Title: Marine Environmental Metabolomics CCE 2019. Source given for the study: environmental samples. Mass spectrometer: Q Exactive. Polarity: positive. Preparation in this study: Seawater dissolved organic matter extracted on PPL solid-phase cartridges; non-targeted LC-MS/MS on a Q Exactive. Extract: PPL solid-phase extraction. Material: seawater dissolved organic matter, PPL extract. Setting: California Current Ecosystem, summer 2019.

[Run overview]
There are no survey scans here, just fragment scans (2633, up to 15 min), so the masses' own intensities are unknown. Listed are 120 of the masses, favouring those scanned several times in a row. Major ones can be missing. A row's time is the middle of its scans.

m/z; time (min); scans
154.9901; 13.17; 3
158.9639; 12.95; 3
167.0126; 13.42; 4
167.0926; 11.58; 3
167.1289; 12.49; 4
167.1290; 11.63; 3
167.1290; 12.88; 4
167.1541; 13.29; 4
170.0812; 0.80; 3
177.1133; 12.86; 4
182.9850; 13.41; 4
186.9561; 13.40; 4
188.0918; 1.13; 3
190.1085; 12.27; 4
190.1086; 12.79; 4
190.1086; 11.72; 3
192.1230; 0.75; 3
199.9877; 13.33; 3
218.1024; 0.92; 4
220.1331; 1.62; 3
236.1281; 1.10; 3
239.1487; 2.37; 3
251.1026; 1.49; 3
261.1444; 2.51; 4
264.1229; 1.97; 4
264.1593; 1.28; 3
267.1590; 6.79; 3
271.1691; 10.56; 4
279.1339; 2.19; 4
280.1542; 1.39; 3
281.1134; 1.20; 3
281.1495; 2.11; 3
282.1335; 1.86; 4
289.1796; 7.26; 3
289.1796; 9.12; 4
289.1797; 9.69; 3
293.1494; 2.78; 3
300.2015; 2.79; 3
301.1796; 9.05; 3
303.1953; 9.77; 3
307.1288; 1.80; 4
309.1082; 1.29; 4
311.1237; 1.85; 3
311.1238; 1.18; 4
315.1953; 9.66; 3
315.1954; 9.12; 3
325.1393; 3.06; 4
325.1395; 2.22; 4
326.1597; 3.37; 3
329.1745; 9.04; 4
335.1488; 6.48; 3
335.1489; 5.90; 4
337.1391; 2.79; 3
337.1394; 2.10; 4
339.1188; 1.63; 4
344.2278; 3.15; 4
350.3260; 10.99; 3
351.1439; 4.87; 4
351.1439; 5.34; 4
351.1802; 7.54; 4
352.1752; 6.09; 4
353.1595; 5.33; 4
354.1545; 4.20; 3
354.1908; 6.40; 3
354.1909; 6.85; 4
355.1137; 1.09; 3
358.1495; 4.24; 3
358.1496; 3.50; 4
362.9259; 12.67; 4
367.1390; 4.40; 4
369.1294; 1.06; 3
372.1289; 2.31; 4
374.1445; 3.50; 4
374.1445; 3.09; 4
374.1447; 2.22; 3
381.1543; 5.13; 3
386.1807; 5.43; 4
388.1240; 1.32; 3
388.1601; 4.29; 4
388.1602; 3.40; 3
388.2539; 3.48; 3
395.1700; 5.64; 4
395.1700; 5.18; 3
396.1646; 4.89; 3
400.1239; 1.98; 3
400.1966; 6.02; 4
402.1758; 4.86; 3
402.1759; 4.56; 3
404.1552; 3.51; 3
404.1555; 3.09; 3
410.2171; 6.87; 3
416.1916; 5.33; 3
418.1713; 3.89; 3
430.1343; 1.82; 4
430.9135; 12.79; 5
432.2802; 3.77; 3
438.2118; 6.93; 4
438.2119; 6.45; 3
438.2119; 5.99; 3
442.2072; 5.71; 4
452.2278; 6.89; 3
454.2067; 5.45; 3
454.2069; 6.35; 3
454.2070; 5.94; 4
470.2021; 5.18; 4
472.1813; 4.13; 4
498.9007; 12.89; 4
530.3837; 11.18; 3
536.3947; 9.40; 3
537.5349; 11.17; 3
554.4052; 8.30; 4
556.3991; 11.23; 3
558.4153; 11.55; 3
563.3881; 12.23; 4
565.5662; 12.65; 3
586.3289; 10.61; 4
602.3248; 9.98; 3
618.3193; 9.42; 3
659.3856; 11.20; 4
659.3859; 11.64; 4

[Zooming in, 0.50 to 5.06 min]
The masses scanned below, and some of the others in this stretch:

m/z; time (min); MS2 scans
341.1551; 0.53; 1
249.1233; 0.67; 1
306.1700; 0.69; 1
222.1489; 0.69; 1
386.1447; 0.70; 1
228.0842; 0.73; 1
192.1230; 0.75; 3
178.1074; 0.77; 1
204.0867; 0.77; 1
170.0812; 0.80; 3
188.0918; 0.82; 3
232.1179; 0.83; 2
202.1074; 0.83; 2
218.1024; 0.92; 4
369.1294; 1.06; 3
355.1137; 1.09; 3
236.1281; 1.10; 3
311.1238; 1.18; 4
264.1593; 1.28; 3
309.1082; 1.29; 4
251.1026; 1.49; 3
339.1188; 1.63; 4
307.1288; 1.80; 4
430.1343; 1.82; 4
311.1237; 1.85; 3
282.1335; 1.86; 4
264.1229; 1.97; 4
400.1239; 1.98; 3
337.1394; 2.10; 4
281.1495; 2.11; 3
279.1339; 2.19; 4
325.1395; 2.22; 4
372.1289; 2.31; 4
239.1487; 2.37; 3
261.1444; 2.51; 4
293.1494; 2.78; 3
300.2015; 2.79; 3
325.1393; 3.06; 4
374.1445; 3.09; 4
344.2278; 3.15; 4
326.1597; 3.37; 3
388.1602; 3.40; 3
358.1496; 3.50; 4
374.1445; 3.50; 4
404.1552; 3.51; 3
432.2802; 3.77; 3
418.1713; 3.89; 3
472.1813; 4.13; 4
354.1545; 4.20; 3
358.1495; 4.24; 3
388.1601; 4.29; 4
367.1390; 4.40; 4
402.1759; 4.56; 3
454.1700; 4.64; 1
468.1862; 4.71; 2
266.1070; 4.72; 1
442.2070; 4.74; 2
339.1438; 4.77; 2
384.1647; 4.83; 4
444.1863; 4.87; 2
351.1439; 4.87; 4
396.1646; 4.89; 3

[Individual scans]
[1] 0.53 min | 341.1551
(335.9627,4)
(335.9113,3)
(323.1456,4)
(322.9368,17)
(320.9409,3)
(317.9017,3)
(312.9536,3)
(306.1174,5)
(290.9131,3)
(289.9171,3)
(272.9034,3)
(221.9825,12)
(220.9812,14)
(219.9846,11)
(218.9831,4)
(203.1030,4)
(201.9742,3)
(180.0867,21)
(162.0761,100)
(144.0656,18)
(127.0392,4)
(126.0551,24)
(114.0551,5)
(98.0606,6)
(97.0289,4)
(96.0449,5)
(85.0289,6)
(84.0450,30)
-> Likely formula C12H24N2O9 ([M+H]+, ion C12H25N2O9+). (p = 0.99).
Peaks:
  84.0450: C4H6NO+
  85.0289: C4H5O2+
  96.0449: C5H6NO+
  97.0289: C5H5O2+
  98.0606: C5H8NO+
  114.0551: C5H8NO2+
  126.0551: C6H8NO2+
  144.0656: C6H10NO3+
  162.0761: C6H12NO4+
  180.0867: C6H14NO5+
  203.1030: C8H15N2O4+
  323.1456: C12H23N2O8+

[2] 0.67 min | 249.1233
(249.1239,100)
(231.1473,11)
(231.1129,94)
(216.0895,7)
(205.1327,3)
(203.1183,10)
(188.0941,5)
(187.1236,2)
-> Likely formula C13H16N2O3 ([M+H]+, ion C13H17N2O3+). (p = 0.90).
Possible structures for C13H16N2O3 [M+H]+ (probability):
  Cc1c(N)c(O)c2c(C)c3n(c2c1O)CCC3O, p=0.05
  Cc1c(CO)c2c(n1C)C(=O)C=C(N(C)C)C2=O, p=0.05
  CC1=C(N2CC2)C(=O)C(CCO)=C(N2CC2)C1=O, p=0.03
  not listed, p=0.87
Peaks:
  203.1183: C12H15N2O+
  231.1129: C13H15N2O2+
  249.1239: C13H17N2O3+ (precursor)

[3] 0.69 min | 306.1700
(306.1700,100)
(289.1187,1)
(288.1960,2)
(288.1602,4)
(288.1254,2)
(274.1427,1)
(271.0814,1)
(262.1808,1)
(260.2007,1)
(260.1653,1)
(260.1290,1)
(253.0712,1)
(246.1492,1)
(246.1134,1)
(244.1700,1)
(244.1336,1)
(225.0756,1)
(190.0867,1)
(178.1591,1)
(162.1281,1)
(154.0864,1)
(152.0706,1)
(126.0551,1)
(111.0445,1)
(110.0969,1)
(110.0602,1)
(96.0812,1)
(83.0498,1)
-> Ion formula C17H24NO4+; adduct and structure open. (p = 0.96).
Peaks:
  83.0498: C5H7O+
  96.0812: C6H10N+
  110.0602: C6H8NO+
  110.0969: C7H12N+
  111.0445: C6H7O2+
  126.0551: C6H8NO2+
  152.0706: C8H10NO2+
  154.0864: C8H12NO2+
  162.1281: C11H16N+
  178.1591: C12H20N+
  190.0867: C11H12NO2+
  244.1336: C15H18NO2+
  244.1700: C16H22NO+
  246.1134: C14H16NO3+
  246.1492: C15H20NO2+
  260.1290: C15H18NO3+
  260.1653: C16H22NO2+
  262.1808: C16H24NO2+
  288.1602: C17H22NO3+
  306.1700: C17H24NO4+ (precursor)

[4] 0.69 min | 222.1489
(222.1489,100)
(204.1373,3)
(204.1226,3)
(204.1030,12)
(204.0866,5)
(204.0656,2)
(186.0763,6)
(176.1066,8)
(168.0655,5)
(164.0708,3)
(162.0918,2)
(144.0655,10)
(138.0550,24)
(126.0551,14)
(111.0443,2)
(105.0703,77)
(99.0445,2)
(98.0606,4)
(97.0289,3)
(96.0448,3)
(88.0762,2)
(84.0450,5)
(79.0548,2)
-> Ion formula C13H20NO2+; adduct and structure open. (p = 1.00).
Peaks:
  84.0450: C4H6NO+
  97.0289: C5H5O2+
  98.0606: C5H8NO+
  105.0703: C8H9+
  126.0551: C6H8NO2+
  138.0550: C7H8NO2+
  176.1066: C11H14NO+
  222.1489: C13H20NO2+ (precursor)

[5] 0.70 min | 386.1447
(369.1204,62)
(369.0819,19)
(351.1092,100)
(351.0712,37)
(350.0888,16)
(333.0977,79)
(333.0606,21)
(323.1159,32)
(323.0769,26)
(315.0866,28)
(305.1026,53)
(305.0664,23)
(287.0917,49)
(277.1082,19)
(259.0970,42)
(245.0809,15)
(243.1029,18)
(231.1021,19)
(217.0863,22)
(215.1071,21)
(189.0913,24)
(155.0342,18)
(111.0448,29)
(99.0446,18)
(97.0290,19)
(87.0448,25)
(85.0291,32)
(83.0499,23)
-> Likely formula C17H20O9 ([M+NH4]+, ion C17H24NO9+). (p = 0.94).
Peaks:
  83.0499: C5H7O+
  85.0291: C4H5O2+
  87.0448: C4H7O2+
  97.0290: C5H5O2+
  99.0446: C5H7O2+
  111.0448: C6H7O2+
  155.0342: C7H7O4+
  189.0913: C12H13O2+
  215.1071: C14H15O2+
  217.0863: C13H13O3+
  231.1021: C14H15O3+
  243.1029: C15H15O3+
  245.0809: C14H13O4+
  259.0970: C15H15O4+
  277.1082: C15H17O5+
  287.0917: C16H15O5+
  305.0664: C15H13O7+
  305.1026: C16H17O6+
  315.0866: C17H15O6+
  323.0769: C15H15O8+
  333.0977: C17H17O7+
  351.1092: C17H19O8+
  369.1204: C17H21O9+

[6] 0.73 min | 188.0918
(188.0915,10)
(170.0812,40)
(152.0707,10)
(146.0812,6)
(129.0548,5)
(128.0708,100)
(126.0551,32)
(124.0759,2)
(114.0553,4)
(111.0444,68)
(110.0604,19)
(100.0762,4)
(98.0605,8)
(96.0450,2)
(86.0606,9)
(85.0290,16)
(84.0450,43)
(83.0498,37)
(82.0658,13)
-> Ion formula C8H14NO4+; adduct and structure open. (p = 1.00). Likely class: Organooxygen compounds.
Peaks:
  82.0658: C5H8N+
  83.0498: C5H7O+
  84.0450: C4H6NO+
  85.0290: C4H5O2+
  86.0606: C4H8NO+
  98.0605: C5H8NO+
  100.0762: C5H10NO+
  110.0604: C6H8NO+
  111.0444: C6H7O2+
  126.0551: C6H8NO2+
  128.0708: C6H10NO2+
  129.0548: C6H9O3+
  146.0812: C6H12NO3+
  152.0707: C8H10NO2+
  170.0812: C8H12NO3+
  188.0915: C8H14NO4+ (precursor)

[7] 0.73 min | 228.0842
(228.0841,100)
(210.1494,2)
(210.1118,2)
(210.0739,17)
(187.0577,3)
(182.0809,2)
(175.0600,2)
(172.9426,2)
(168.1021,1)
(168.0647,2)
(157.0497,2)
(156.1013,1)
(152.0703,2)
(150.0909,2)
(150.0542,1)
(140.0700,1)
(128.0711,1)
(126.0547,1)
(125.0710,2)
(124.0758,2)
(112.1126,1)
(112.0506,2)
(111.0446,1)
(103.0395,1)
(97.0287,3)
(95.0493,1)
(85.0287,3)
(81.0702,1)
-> Likely formula C8H15NO5 ([M+Na]+, ion C8H15NNaO5+). (p = 0.96).
Peaks:
  81.0702: C6H9+
  85.0287: C4H5O2+
  95.0493: C6H7O+
  97.0287: C5H5O2+
  103.0395: C4H7O3+
  111.0446: C6H7O2+
  124.0758: C7H10NO+
  126.0547: C6H8NO2+
  128.0711: C6H10NO2+
  152.0703: C8H10NO2+
  157.0497: C7H9O4+
  175.0600: C7H11O5+
  187.0577: C6H12NaO5+
  210.0739: C8H13NNaO4+
  228.0841: C8H15NNaO5+ (precursor)

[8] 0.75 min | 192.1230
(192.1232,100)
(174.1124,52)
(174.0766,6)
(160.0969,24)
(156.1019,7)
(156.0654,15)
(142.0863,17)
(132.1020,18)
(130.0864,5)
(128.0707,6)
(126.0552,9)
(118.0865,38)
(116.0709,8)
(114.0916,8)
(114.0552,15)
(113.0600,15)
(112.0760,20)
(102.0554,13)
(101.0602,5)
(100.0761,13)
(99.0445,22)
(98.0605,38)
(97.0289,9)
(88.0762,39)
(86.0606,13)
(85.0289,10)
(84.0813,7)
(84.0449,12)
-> Likely formula C8H17NO4 ([M+H]+, ion C8H18NO4+). (p = 0.91).
Peaks:
  84.0449: C4H6NO+
  84.0813: C5H10N+
  85.0289: C4H5O2+
  86.0606: C4H8NO+
  88.0762: C4H10NO+
  97.0289: C5H5O2+
  98.0605: C5H8NO+
  99.0445: C5H7O2+
  100.0761: C5H10NO+
  101.0602: C5H9O2+
  102.0554: C4H8NO2+
  112.0760: C6H10NO+
  113.0600: C6H9O2+
  114.0552: C5H8NO2+
  114.0916: C6H12NO+
  116.0709: C5H10NO2+
  118.0865: C5H12NO2+
  126.0552: C6H8NO2+
  128.0707: C6H10NO2+
  130.0864: C6H12NO2+
  132.1020: C6H14NO2+
  142.0863: C7H12NO2+
  156.1019: C8H14NO2+
  160.0969: C7H14NO3+
  174.1124: C8H16NO3+
  192.1232: C8H18NO4+ (precursor)

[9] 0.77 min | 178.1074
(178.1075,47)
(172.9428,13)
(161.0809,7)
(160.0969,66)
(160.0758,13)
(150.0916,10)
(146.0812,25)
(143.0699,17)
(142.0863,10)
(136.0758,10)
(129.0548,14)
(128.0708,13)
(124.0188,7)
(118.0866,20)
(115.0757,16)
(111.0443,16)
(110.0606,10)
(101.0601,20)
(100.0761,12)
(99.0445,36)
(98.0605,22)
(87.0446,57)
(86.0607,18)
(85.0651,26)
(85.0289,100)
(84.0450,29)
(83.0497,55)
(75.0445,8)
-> Ion formula C7H16NO4+; adduct and structure open. (p = 1.00).
Peaks:
  75.0445: C3H7O2+
  83.0497: C5H7O+
  85.0289: C4H5O2+
  85.0651: C5H9O+
  87.0446: C4H7O2+
  99.0445: C5H7O2+
  101.0601: C5H9O2+
  111.0443: C6H7O2+
  115.0757: C6H11O2+
  129.0548: C6H9O3+
  143.0699: C7H11O3+
  160.0969: C7H14NO3+
  161.0809: C7H13O4+
  178.1075: C7H16NO4+ (precursor)

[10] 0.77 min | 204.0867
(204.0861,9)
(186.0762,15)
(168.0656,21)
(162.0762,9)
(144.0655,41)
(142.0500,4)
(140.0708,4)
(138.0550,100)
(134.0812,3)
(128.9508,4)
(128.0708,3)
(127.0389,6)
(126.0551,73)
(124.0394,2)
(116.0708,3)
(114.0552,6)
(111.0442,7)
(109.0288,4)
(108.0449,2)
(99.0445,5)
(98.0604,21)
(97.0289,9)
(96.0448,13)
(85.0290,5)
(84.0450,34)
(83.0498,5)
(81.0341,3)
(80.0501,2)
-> Ion formula C8H14NO5+; adduct and structure open. Possibly formed in the source. (p = 1.00).
Peaks:
  83.0498: C5H7O+
  84.0450: C4H6NO+
  85.0290: C4H5O2+
  96.0448: C5H6NO+
  97.0289: C5H5O2+
  98.0604: C5H8NO+
  99.0445: C5H7O2+
  111.0442: C6H7O2+
  114.0552: C5H8NO2+
  126.0551: C6H8NO2+
  127.0389: C6H7O3+
  138.0550: C7H8NO2+
  144.0655: C6H10NO3+
  162.0762: C6H12NO4+
  168.0656: C8H10NO3+
  186.0762: C8H12NO4+
  204.0861: C8H14NO5+ (precursor)

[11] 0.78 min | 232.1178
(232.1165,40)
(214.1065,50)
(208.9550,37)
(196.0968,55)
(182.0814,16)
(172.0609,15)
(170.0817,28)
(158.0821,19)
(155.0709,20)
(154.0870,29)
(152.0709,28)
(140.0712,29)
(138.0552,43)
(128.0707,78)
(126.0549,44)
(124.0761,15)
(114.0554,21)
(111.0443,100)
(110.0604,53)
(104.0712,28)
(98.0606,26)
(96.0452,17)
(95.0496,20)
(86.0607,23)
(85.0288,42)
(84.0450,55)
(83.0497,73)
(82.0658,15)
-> Ion formula C10H18NO5+; adduct and structure open. (p = 1.00).
Peaks:
  82.0658: C5H8N+
  83.0497: C5H7O+
  84.0450: C4H6NO+
  85.0288: C4H5O2+
  86.0607: C4H8NO+
  95.0496: C6H7O+
  96.0452: C5H6NO+
  98.0606: C5H8NO+
  104.0712: C4H10NO2+
  110.0604: C6H8NO+
  111.0443: C6H7O2+
  114.0554: C5H8NO2+
  124.0761: C7H10NO+
  126.0549: C6H8NO2+
  128.0707: C6H10NO2+
  138.0552: C7H8NO2+
  140.0712: C7H10NO2+
  152.0709: C8H10NO2+
  154.0870: C8H12NO2+
  155.0709: C8H11O3+
  158.0821: C7H12NO3+
  170.0817: C8H12NO3+
  172.0609: C7H10NO4+
  182.0814: C9H12NO3+
  196.0968: C10H14NO3+
  232.1165: C10H18NO5+ (precursor)

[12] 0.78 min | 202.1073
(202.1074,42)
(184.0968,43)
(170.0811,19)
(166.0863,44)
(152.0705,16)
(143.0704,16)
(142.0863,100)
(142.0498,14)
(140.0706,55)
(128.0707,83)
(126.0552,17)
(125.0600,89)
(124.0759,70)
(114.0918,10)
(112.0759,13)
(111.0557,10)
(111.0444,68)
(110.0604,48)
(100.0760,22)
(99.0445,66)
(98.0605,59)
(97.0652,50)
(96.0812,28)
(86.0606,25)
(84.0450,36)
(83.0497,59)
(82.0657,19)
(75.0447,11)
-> Ion formula C9H16NO4+; adduct and structure open. (p = 1.00).
Peaks:
  75.0447: C3H7O2+
  82.0657: C5H8N+
  83.0497: C5H7O+
  84.0450: C4H6NO+
  86.0606: C4H8NO+
  96.0812: C6H10N+
  97.0652: C6H9O+
  98.0605: C5H8NO+
  99.0445: C5H7O2+
  100.0760: C5H10NO+
  110.0604: C6H8NO+
  111.0444: C6H7O2+
  112.0759: C6H10NO+
  114.0918: C6H12NO+
  124.0759: C7H10NO+
  125.0600: C7H9O2+
  126.0552: C6H8NO2+
  128.0707: C6H10NO2+
  140.0706: C7H10NO2+
  142.0498: C6H8NO3+
  142.0863: C7H12NO2+
  143.0704: C7H11O3+
  152.0705: C8H10NO2+
  166.0863: C9H12NO2+
  170.0811: C8H12NO3+
  184.0968: C9H14NO3+
  202.1074: C9H16NO4+ (precursor)

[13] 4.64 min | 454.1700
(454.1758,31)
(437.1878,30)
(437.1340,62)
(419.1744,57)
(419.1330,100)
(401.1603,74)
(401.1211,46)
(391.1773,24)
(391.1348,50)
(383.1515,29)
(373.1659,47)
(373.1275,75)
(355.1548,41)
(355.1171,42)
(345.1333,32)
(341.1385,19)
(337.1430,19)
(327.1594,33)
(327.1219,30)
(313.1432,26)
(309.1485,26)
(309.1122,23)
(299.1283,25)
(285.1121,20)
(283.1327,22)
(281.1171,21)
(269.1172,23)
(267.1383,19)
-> Best ion formula, uncertain: C21H28NO10+. This scan alone may not settle the call.

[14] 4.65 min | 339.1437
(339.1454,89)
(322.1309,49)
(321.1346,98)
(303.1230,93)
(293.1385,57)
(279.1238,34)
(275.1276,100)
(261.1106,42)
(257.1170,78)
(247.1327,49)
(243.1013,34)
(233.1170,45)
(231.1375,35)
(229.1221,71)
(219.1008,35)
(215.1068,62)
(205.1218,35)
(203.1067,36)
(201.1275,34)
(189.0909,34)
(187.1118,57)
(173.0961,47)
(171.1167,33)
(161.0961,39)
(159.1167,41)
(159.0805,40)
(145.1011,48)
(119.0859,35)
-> Likely formula C17H22O7 ([M+H]+, ion C17H23O7+). (p = 0.96).
Peaks:
  119.0859: C9H11+
  159.0805: C11H11O+
  161.0961: C11H13O+
  171.1167: C13H15+
  173.0961: C12H13O+
  187.1118: C13H15O+
  189.0909: C12H13O2+
  201.1275: C14H17O+
  203.1067: C13H15O2+
  215.1068: C14H15O2+
  229.1221: C15H17O2+
  233.1170: C14H17O3+
  247.1327: C15H19O3+
  279.1238: C15H19O5+
  293.1385: C16H21O5+
  303.1230: C17H19O5+
  321.1346: C17H21O6+
  339.1454: C17H23O7+ (precursor)

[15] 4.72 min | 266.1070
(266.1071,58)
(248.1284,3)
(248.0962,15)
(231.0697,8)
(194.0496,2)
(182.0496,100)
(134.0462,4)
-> Likely CSc1nc(NCC=C(C)CO)c2[nH]cnc2n1 (C11H15N5OS, [M+H]+). (p = 0.80). Likely class: Imidazopyrimidines.
Possible structures for C11H15N5OS [M+H]+ (probability):
  CSc1nc(NCC=C(C)CO)c2[nH]cnc2n1, p=0.80
  not listed, p=0.20
Peaks:
  134.0462: C5H4N5+
  182.0496: C6H8N5S+ (piece *Nc1nc(SC)nc2nc[nH]c12)
  231.0697: C11H11N4S+
  248.0962: C11H14N5S+
  266.1071: C11H16N5OS+ (precursor)

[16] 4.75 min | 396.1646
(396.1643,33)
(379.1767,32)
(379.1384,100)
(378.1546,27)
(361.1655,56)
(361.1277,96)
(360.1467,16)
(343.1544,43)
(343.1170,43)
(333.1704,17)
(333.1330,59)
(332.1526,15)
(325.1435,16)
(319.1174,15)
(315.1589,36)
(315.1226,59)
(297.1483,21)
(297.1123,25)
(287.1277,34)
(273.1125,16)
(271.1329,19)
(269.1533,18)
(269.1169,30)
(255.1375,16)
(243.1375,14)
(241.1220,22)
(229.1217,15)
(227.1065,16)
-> Ion formula C19H26NO8+; adduct and structure open.

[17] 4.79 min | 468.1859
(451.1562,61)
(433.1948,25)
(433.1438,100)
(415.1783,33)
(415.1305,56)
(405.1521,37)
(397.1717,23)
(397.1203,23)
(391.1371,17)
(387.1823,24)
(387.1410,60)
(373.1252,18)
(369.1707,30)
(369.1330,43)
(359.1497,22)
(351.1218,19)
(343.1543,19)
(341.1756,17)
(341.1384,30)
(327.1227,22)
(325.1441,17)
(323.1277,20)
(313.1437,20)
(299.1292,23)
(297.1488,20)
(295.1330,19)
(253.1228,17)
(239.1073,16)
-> Likely formula C22H26O10 ([M+NH4]+, ion C22H30NO10+).

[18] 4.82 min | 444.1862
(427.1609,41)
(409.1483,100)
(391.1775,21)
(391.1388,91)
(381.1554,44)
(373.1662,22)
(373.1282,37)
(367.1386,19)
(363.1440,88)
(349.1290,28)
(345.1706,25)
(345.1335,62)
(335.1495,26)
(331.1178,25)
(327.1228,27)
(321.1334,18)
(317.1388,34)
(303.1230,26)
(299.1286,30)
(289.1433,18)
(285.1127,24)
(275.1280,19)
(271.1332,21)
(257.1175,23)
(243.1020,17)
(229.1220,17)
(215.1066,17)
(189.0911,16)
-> Likely formula C20H26O10 ([M+NH4]+, ion C20H30NO10+). (p = 0.97).
Peaks:
  189.0911: C12H13O2+
  215.1066: C14H15O2+
  229.1220: C15H17O2+
  243.1020: C15H15O3+
  271.1332: C17H19O3+
  275.1280: C16H19O4+
  285.1127: C17H17O4+
  289.1433: C17H21O4+
  299.1286: C18H19O4+
  303.1230: C17H19O5+
  317.1388: C18H21O5+
  321.1334: C17H21O6+
  327.1228: C19H19O5+
  331.1178: C18H19O6+
  335.1495: C18H23O6+
  345.1335: C19H21O6+
  349.1290: C18H21O7+
  363.1440: C19H23O7+
  367.1386: C18H23O8+
  373.1282: C20H21O7+
  381.1554: C19H25O8+
  391.1388: C20H23O8+
  427.1609: C20H27O10+

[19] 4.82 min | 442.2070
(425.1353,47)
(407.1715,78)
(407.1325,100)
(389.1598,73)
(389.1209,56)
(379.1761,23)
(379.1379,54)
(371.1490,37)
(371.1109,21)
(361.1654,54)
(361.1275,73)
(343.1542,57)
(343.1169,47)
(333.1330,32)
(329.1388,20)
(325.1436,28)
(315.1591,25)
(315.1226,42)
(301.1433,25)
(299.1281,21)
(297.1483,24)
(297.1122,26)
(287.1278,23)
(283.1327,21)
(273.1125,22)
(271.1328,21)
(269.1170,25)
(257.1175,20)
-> Likely formula C21H28O9 ([M+NH4]+, ion C21H32NO9+).

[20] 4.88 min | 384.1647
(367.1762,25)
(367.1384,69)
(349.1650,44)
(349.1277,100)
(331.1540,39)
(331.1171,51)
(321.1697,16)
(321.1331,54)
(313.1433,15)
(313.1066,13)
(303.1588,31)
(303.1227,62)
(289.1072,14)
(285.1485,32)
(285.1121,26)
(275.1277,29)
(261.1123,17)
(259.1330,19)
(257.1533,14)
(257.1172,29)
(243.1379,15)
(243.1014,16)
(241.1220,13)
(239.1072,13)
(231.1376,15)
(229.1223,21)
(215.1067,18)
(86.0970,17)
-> Likely formula C18H22O8 ([M+NH4]+, ion C18H26NO8+).

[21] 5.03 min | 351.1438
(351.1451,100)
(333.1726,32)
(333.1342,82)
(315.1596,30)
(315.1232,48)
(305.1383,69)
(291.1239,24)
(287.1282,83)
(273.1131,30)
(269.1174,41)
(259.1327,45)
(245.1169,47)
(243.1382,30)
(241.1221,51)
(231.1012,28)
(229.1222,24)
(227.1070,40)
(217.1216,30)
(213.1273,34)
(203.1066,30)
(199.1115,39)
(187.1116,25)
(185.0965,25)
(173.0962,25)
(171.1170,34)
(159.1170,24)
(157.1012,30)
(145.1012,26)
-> Likely formula C18H22O7 ([M+H]+, ion C18H23O7+). (p = 0.88).
Peaks:
  171.1170: C13H15+
  173.0962: C12H13O+
  185.0965: C13H13O+
  187.1116: C13H15O+
  199.1115: C14H15O+
  203.1066: C13H15O2+
  213.1273: C15H17O+
  227.1070: C15H15O2+
  229.1222: C15H17O2+
  241.1221: C16H17O2+
  243.1382: C16H19O2+
  259.1327: C16H19O3+
  269.1174: C17H17O3+
  273.1131: C16H17O4+
  287.1282: C17H19O4+
  291.1239: C16H19O5+
  305.1383: C17H21O5+
  315.1232: C18H19O5+
  333.1342: C18H21O6+
  351.1451: C18H23O7+ (precursor)

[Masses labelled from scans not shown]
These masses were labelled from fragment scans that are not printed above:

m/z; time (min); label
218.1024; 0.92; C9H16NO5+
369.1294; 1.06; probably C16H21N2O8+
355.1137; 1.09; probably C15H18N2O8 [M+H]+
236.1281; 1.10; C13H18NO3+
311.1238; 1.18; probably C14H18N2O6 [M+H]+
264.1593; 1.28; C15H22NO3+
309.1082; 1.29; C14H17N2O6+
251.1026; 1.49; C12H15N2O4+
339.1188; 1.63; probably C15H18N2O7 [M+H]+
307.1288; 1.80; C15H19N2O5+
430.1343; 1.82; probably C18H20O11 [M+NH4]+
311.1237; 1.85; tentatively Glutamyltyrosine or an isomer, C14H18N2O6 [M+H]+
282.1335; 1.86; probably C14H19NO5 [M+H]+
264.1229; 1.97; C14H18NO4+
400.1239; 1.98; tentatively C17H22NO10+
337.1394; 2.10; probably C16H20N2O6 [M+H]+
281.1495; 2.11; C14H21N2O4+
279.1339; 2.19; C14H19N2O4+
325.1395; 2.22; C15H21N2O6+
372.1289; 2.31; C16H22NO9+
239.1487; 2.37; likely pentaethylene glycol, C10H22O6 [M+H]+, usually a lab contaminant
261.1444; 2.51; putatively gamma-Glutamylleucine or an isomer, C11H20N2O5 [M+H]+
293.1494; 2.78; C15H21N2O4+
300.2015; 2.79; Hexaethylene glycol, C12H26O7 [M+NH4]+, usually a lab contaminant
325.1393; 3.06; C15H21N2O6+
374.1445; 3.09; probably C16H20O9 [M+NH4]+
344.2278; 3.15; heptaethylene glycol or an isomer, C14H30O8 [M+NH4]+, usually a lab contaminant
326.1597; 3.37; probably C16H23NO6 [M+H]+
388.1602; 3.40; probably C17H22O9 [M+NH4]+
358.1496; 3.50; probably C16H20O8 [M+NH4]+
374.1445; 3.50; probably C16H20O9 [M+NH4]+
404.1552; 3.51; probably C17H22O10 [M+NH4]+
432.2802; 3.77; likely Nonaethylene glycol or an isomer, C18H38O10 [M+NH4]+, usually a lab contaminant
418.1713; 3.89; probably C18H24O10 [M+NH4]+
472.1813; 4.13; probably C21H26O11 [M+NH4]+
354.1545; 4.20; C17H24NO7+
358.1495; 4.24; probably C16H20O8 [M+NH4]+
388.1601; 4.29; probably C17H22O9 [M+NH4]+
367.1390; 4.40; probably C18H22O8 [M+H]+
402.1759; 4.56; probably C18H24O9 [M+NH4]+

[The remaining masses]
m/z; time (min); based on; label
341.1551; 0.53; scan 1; probably C12H24N2O9 [M+H]+
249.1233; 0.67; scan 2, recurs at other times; probably C13H16N2O3 [M+H]+ (perhaps background, or a peak's tail)
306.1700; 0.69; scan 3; C17H24NO4+
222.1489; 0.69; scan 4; C13H20NO2+
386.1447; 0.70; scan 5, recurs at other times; probably C17H20O9 [M+NH4]+ (perhaps background, or a peak's tail)
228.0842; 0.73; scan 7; probably C8H15NO5 [M+Na]+
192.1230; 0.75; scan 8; probably C8H17NO4 [M+H]+
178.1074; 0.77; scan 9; C7H16NO4+
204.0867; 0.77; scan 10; C8H14NO5+
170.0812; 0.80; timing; probably [M+H-2H2O]+ of the molecule that gives 228.0842 (C8H15NO5)
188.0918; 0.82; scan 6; C8H14NO4+
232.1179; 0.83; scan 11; C10H18NO5+
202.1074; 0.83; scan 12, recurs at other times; C9H16NO4+ (perhaps background, or a peak's tail)
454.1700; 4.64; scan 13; tentatively C21H28NO10+
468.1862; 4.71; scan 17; probably C22H26O10 [M+NH4]+
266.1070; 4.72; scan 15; likely CSc1nc(NCC=C(C)CO)c2[nH]cnc2n1, C11H15N5OS [M+H]+
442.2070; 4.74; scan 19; probably C21H28O9 [M+NH4]+
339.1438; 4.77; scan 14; probably C17H22O7 [M+H]+
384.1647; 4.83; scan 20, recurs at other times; probably C18H22O8 [M+NH4]+ (perhaps background, or a peak's tail)
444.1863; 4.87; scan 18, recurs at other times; probably C20H26O10 [M+NH4]+ (perhaps background, or a peak's tail)
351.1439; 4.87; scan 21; probably C18H22O7 [M+H]+
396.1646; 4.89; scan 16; probably C19H26NO8+

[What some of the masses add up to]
- At 0.73 min, 2 masses probably come from one molecule, C8H15NO5: 228.0842 [M+Na]+ and 170.0812 [M+H-2H2O]+.